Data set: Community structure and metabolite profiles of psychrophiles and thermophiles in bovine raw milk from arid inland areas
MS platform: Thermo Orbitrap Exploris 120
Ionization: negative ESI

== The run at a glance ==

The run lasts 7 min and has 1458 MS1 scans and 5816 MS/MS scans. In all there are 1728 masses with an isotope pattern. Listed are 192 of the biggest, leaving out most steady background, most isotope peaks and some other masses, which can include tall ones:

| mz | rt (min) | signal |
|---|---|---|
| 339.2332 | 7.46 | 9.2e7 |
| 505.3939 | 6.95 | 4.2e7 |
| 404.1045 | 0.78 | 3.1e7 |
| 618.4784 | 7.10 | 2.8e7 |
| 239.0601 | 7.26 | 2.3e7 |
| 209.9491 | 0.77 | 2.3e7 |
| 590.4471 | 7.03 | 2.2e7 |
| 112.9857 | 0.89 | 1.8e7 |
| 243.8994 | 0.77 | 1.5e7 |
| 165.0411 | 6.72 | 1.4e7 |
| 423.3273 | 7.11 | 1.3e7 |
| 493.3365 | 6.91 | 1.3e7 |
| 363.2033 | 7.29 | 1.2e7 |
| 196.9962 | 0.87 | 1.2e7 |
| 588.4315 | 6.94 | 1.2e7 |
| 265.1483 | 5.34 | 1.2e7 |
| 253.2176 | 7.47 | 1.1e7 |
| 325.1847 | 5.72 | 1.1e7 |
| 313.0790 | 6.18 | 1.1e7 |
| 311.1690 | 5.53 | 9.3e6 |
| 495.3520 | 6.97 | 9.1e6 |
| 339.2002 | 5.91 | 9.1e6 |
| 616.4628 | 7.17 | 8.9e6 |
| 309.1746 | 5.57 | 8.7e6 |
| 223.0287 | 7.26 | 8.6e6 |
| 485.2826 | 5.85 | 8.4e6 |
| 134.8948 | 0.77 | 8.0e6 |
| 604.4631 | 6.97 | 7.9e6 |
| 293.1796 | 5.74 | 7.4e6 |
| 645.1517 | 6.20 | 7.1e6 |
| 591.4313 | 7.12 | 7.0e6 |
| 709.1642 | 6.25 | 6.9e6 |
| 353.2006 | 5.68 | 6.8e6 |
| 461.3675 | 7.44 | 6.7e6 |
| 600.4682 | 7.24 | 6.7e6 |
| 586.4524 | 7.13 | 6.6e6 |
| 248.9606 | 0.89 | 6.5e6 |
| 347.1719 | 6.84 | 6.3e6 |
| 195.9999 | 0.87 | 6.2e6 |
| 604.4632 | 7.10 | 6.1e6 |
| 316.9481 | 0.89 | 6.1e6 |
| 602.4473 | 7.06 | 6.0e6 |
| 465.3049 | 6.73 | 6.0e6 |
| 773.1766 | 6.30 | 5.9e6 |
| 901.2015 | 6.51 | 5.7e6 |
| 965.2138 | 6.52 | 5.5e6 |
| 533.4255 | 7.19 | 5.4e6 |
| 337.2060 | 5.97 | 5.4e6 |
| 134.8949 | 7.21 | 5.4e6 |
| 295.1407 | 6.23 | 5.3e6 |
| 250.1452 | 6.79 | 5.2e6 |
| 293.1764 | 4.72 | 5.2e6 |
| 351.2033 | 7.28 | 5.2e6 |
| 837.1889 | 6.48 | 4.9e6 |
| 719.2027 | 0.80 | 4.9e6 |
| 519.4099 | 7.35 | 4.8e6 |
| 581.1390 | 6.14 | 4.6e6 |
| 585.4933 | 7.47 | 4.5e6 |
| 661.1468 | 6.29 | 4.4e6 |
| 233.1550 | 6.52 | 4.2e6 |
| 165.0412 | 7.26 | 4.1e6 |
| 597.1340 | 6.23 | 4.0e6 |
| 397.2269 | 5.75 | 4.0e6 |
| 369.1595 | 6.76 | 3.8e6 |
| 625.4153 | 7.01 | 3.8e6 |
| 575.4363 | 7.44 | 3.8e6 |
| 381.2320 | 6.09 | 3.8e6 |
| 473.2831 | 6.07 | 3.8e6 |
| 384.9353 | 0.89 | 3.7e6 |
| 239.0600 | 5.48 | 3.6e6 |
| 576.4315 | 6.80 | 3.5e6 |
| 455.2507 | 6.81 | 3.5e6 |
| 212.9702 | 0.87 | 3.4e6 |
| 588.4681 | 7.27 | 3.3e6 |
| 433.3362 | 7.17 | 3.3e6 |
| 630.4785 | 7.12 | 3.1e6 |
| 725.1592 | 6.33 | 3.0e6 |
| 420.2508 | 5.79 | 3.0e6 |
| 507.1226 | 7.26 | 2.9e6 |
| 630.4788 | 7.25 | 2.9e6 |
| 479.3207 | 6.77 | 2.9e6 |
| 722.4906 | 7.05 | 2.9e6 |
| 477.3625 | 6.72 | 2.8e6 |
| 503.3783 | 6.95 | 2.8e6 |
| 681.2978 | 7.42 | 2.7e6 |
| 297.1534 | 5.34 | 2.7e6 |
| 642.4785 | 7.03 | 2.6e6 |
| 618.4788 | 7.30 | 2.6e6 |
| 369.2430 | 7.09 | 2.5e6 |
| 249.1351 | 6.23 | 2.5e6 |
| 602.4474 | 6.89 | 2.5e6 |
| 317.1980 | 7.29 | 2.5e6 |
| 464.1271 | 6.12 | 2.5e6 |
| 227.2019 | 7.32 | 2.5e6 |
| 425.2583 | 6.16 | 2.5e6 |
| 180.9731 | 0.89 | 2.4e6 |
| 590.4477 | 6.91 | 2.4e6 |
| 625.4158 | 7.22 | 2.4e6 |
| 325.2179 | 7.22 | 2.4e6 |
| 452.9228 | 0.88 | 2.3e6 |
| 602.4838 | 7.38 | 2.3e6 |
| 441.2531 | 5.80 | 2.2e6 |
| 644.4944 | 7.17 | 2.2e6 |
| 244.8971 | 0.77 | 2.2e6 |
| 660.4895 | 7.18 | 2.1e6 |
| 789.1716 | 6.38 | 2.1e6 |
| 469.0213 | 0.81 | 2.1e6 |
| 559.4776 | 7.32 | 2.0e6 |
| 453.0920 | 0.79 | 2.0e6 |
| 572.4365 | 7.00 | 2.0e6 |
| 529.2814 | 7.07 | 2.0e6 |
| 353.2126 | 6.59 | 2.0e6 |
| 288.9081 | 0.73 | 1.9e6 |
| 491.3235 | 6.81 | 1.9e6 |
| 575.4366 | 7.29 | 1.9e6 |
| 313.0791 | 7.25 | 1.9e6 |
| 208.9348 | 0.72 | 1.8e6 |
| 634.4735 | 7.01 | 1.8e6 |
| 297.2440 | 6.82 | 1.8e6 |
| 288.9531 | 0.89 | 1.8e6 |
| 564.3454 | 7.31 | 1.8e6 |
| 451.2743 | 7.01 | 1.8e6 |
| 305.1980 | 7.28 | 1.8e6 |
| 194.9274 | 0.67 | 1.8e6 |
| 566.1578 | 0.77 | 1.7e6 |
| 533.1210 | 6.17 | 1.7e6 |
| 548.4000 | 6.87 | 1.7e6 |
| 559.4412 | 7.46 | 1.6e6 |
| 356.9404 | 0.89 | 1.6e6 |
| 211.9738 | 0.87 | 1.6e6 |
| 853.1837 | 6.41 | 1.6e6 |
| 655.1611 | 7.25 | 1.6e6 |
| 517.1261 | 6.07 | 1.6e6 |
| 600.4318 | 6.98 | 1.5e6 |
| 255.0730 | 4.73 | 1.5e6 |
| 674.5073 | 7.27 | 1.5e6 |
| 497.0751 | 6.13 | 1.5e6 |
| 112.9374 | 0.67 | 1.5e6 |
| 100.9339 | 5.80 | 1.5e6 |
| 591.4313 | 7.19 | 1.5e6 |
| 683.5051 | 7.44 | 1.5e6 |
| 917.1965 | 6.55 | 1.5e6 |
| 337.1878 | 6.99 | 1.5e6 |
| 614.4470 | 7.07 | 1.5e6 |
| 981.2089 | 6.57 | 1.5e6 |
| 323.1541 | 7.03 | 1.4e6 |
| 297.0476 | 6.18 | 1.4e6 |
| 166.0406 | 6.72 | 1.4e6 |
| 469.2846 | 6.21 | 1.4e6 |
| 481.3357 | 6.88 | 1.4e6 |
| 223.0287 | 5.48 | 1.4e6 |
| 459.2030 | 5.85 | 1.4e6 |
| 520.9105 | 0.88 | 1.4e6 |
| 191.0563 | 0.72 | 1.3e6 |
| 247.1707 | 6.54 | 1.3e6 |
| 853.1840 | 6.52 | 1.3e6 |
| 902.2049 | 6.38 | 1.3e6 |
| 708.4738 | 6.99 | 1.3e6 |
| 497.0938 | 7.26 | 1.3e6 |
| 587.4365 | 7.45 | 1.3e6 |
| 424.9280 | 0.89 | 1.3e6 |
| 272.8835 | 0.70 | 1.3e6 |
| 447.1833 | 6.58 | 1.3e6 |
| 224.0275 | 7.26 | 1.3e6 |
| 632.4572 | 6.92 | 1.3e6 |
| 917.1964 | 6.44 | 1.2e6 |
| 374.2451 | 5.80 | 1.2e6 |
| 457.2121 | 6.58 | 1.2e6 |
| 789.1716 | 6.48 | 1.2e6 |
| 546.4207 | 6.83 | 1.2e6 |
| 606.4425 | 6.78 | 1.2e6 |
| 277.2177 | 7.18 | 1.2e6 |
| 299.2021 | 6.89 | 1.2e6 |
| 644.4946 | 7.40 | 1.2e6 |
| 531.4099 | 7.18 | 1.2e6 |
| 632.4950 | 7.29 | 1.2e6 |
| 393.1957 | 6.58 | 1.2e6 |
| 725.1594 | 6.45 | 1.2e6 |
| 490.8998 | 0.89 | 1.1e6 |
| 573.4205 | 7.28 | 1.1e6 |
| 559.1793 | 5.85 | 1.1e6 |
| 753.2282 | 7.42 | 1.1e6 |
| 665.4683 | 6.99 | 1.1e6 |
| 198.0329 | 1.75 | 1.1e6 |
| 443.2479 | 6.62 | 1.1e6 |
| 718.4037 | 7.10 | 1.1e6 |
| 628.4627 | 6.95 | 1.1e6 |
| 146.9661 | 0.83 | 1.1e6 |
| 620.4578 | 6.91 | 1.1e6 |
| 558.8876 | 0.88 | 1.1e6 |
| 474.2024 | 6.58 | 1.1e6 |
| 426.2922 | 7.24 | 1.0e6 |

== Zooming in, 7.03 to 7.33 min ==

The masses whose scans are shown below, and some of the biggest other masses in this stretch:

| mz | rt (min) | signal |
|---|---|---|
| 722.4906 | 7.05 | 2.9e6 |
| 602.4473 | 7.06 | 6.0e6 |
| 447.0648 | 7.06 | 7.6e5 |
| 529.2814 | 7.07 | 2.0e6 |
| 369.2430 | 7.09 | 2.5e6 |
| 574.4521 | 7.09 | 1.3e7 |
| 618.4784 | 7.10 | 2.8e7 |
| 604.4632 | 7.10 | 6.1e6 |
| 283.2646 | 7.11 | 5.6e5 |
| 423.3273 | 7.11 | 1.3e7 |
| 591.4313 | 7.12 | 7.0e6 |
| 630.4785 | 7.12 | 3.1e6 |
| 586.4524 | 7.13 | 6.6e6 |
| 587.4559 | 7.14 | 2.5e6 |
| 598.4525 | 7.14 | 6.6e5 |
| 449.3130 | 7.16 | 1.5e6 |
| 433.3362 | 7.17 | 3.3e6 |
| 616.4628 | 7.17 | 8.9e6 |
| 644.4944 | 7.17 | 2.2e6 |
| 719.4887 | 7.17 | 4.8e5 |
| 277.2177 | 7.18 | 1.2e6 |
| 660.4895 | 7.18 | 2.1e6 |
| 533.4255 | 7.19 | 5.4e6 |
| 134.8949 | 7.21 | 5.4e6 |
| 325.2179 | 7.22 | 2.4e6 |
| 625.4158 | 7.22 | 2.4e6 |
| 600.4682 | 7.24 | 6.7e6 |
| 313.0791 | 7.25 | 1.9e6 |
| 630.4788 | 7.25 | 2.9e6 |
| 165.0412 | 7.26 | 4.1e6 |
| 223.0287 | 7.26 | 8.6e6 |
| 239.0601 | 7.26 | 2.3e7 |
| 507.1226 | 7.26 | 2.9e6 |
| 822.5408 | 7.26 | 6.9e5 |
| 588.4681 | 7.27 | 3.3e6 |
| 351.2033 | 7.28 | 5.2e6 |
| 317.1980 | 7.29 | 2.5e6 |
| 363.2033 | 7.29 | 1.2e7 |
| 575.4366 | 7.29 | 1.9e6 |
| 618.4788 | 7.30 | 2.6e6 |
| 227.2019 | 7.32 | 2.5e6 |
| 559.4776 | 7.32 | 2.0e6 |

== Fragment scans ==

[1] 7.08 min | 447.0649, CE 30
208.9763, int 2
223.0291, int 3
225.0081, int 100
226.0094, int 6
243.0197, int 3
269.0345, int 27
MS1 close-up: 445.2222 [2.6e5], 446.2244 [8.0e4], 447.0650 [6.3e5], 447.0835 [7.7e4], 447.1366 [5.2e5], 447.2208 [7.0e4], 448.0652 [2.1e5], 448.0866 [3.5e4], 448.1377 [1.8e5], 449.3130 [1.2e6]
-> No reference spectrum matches. Ranked ion formulas (unconfirmed): C17H20ClN2O8S- 0.50. The spectrum may be mixed.

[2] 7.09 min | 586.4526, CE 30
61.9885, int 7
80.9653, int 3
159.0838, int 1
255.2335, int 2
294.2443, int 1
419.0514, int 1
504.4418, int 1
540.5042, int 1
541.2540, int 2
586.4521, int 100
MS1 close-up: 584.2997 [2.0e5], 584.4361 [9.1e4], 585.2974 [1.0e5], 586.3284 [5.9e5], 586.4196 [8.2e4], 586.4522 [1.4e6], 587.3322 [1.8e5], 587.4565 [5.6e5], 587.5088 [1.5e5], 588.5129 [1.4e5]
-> Best ion formula, uncertain: C33H64NO5S-. (p = 0.86). Likely class: Fatty Acyls.
Peak formulas, by exact mass:
  586.4521 C33H64NO5S- precursor
  504.4418 C32H58NO3-
  294.2443 C18H32NO2-
  255.2335 C16H31O2-
  80.9653 HO3S-

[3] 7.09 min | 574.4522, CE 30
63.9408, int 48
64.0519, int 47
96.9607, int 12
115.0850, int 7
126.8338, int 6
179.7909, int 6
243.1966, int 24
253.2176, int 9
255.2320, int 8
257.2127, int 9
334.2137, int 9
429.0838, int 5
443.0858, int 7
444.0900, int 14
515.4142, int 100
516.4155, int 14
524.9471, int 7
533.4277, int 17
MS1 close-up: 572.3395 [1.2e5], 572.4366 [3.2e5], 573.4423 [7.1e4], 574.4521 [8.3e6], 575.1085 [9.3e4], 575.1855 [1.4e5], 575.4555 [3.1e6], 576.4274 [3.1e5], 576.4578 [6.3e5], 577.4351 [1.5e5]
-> Best ion formula, uncertain: C32H64NO5S-. (p = 0.54). Likely class: Fatty Acyls.
Peak formulas, by exact mass:
  533.4277 C30H61O5S- (C2H3N lost)
  515.4142 C30H59O4S- (C2H5NO lost)
  257.2127 C15H29O3-
  253.2176 C16H29O2-
  243.1966 C14H27O3-
  96.9607 HO4S-

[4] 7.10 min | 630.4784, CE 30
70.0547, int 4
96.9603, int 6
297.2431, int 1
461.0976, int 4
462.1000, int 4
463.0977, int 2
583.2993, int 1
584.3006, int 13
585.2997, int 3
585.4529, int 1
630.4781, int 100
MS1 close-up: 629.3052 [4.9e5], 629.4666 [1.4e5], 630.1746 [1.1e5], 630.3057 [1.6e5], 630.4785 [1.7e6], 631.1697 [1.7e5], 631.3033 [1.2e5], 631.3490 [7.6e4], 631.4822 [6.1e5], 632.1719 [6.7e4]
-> Best ion formula, uncertain: C35H68NO6S-.

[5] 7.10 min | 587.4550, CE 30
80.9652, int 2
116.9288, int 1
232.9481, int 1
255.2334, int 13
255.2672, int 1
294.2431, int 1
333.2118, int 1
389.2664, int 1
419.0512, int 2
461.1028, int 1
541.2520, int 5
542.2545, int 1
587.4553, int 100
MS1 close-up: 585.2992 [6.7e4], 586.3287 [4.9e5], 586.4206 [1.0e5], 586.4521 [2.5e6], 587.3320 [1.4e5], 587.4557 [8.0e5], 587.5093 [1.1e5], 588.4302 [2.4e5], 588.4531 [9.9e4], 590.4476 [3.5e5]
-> Best ion formula, uncertain: C33H64NO5S-. (p = 0.84) Likely class: Fatty Acyls. The selected precursor is its M+1 isotope peak.

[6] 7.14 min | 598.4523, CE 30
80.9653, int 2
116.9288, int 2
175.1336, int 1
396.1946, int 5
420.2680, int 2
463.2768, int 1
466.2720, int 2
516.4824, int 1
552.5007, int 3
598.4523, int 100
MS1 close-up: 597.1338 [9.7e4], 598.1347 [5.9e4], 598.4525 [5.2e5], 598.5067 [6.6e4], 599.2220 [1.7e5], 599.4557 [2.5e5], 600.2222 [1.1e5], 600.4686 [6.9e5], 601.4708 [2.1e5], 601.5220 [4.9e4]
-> The ion is C34H64NO5S-. This ion alone may not settle the call.

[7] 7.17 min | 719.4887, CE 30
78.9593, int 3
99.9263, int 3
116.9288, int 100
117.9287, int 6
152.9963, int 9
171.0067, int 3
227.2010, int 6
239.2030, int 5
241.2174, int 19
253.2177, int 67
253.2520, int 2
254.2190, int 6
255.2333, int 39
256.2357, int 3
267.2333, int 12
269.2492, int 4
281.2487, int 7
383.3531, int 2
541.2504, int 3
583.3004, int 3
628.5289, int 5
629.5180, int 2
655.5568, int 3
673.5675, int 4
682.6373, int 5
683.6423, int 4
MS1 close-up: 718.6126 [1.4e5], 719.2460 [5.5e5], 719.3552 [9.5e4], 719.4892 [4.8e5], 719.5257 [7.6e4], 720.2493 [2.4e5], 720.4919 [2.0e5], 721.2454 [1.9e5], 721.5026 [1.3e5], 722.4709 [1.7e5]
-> The ion is C38H72O10P-. (p = 1.00) Likely class: Glycerophospholipids. The spectrum may be mixed.
Peak formulas, by exact mass:
  281.2487 C18H33O2-
  267.2333 C17H31O2-
  255.2333 C16H31O2-
  253.2177 C16H29O2-
  241.2174 C15H29O2-
  239.2030 C15H27O2-
  152.9963 C3H6O5P-

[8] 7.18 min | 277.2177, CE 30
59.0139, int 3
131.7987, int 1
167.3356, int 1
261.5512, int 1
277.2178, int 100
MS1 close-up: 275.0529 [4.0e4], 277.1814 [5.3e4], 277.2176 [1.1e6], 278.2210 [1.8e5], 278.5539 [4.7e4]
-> The ion is C18H29O2-. A better scan would help confirm this.

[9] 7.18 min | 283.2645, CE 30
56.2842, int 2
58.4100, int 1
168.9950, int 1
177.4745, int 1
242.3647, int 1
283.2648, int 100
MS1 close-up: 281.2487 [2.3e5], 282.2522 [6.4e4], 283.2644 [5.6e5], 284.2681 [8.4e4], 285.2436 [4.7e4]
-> The ion is C18H35O2-. A better scan would help confirm this.

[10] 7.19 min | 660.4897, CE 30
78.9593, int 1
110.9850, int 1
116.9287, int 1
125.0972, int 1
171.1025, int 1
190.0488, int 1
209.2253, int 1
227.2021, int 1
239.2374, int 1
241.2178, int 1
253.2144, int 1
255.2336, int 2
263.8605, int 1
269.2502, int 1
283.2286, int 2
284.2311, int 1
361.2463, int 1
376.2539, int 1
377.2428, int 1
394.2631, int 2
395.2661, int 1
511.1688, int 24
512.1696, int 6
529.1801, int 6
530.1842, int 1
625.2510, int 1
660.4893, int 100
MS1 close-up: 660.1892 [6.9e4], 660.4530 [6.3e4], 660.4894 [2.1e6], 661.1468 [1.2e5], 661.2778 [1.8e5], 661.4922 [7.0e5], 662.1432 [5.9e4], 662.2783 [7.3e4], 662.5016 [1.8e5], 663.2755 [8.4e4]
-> The ion is C36H70NO7S-. This ion alone may not settle the call.

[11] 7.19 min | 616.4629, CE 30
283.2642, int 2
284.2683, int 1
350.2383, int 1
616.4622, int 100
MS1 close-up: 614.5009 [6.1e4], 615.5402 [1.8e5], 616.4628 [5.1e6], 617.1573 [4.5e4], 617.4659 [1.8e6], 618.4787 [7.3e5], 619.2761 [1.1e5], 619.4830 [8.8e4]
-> C34H66NO6S-; most likely C34H67NO6S as [M-H]-. No structure assigned. (p = 0.76). Likely class: Fatty Acyls. A better scan would help confirm this.
Peak formulas, by exact mass:
  616.4622 C34H66NO6S- precursor
  350.2383 C17H36NO4S-
  283.2642 C18H35O2-
Possible structures for C34H67NO6S [M-H]- (probability):
  35% Flavocristamide A, CC(C)CCCCCCCCCC=CC(O)C(CS(=O)(=O)O)NC(=O)CC(O)CCCCCCCCCCCC(C)C
  5% CCCCCCCCCCCCC=CC(O)C(CS(=O)(=O)O)NC(=O)C(O)CCCCCCCCCCCCCCC
  60% none of these

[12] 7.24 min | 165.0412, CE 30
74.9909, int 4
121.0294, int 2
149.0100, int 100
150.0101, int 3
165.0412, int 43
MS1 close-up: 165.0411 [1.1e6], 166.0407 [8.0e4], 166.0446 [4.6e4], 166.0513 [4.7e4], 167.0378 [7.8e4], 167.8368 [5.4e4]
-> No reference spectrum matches. Ranked ion formulas (unconfirmed): C6H13OS2- 0.52. If right, neutral C6H14OS2, [M-H]-.

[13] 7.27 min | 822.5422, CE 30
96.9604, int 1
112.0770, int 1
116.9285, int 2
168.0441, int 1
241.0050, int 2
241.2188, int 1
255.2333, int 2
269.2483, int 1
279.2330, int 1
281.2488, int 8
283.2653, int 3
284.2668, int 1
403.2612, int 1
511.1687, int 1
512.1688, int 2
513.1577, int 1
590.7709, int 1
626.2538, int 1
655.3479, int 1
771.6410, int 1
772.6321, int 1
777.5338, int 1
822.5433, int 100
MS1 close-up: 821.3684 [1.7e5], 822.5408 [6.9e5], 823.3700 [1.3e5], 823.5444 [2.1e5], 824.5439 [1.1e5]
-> Likely the lipid SHexCer 36:1;O3 (C42H81NO12S, [M-H]-). (p = 0.76).
Peak formulas, by exact mass:
  822.5433 C42H80NO12S- precursor
  283.2653 C18H35O2-
  281.2488 C18H33O2-
  279.2330 C18H31O2-
  269.2483 C17H33O2-
  255.2333 C16H31O2-
  241.2188 C15H29O2-
  241.0050 C9H7NO5S-•
  112.0770 C6H10NO-
  96.9604 HO4S-

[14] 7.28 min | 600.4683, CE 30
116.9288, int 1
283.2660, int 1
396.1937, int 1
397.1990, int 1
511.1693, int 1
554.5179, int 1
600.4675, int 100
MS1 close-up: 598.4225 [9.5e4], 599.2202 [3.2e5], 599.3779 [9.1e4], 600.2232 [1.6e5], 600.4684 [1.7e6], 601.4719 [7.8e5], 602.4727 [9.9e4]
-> Best ion formula, uncertain: C34H66NO5S-. A better scan would help confirm this.

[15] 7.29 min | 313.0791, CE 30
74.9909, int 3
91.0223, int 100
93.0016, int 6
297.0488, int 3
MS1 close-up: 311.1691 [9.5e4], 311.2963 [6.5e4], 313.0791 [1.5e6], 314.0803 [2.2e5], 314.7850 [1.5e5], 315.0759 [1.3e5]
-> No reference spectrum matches. Ranked ion formulas (unconfirmed): C11H21O6S2- 0.89. If right, neutral C11H22O6S2, [M-H]-. If C11H21O6S2-: peaks explained: 93.0016 C2H5O2S-, 91.0223 C3H7OS-.

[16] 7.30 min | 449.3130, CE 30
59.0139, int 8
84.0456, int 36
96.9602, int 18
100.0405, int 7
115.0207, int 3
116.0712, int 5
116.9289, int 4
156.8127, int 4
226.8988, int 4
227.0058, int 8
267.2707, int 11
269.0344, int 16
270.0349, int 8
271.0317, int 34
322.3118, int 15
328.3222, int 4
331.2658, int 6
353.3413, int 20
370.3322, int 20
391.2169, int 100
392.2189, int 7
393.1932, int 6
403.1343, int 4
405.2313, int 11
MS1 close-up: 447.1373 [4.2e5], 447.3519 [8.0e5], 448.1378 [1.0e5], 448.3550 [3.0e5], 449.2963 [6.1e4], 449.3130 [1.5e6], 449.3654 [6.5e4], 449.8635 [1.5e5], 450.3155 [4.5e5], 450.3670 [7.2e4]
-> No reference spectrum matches. No confident formula.

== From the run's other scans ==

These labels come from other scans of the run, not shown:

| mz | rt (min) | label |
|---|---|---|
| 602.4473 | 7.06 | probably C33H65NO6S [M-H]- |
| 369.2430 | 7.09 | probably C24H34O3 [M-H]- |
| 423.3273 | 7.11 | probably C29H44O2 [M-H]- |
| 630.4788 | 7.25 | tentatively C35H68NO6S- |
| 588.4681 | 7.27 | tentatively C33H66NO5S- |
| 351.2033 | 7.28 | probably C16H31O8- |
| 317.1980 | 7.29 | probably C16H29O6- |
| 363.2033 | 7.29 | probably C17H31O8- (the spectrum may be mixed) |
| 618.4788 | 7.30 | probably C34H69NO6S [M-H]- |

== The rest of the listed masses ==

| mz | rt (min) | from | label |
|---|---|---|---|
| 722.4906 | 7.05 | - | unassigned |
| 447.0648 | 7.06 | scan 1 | unassigned |
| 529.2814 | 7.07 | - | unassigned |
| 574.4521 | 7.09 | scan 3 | tentatively C32H64NO5S- |
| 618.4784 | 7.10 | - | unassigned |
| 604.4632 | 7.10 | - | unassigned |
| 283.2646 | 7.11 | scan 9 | probably C18H35O2- |
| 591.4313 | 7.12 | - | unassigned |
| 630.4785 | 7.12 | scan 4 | tentatively C35H68NO6S- |
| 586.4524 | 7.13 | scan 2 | tentatively C33H64NO5S- |
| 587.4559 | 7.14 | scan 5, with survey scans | probably an isotope peak of 586.4524 |
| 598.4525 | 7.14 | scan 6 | probably C34H64NO5S- |
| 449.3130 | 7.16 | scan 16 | unassigned |
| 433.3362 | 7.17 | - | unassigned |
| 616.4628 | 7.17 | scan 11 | probably C34H67NO6S [M-H]- |
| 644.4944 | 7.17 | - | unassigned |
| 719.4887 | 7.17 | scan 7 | C38H72O10P- (the spectrum may be mixed) |
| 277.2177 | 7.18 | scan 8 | probably C18H29O2- |
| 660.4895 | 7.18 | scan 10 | probably C36H70NO7S- |
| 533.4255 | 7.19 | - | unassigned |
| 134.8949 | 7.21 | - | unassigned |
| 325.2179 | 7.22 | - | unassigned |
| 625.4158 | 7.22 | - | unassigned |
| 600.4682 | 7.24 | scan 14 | tentatively C34H66NO5S- |
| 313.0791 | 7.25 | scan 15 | unassigned |
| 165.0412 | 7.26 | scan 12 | unassigned |
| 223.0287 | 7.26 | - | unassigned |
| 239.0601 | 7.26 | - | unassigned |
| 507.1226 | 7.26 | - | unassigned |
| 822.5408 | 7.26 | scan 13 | likely SHexCer 36:1;O3, C42H81NO12S [M-H]- |
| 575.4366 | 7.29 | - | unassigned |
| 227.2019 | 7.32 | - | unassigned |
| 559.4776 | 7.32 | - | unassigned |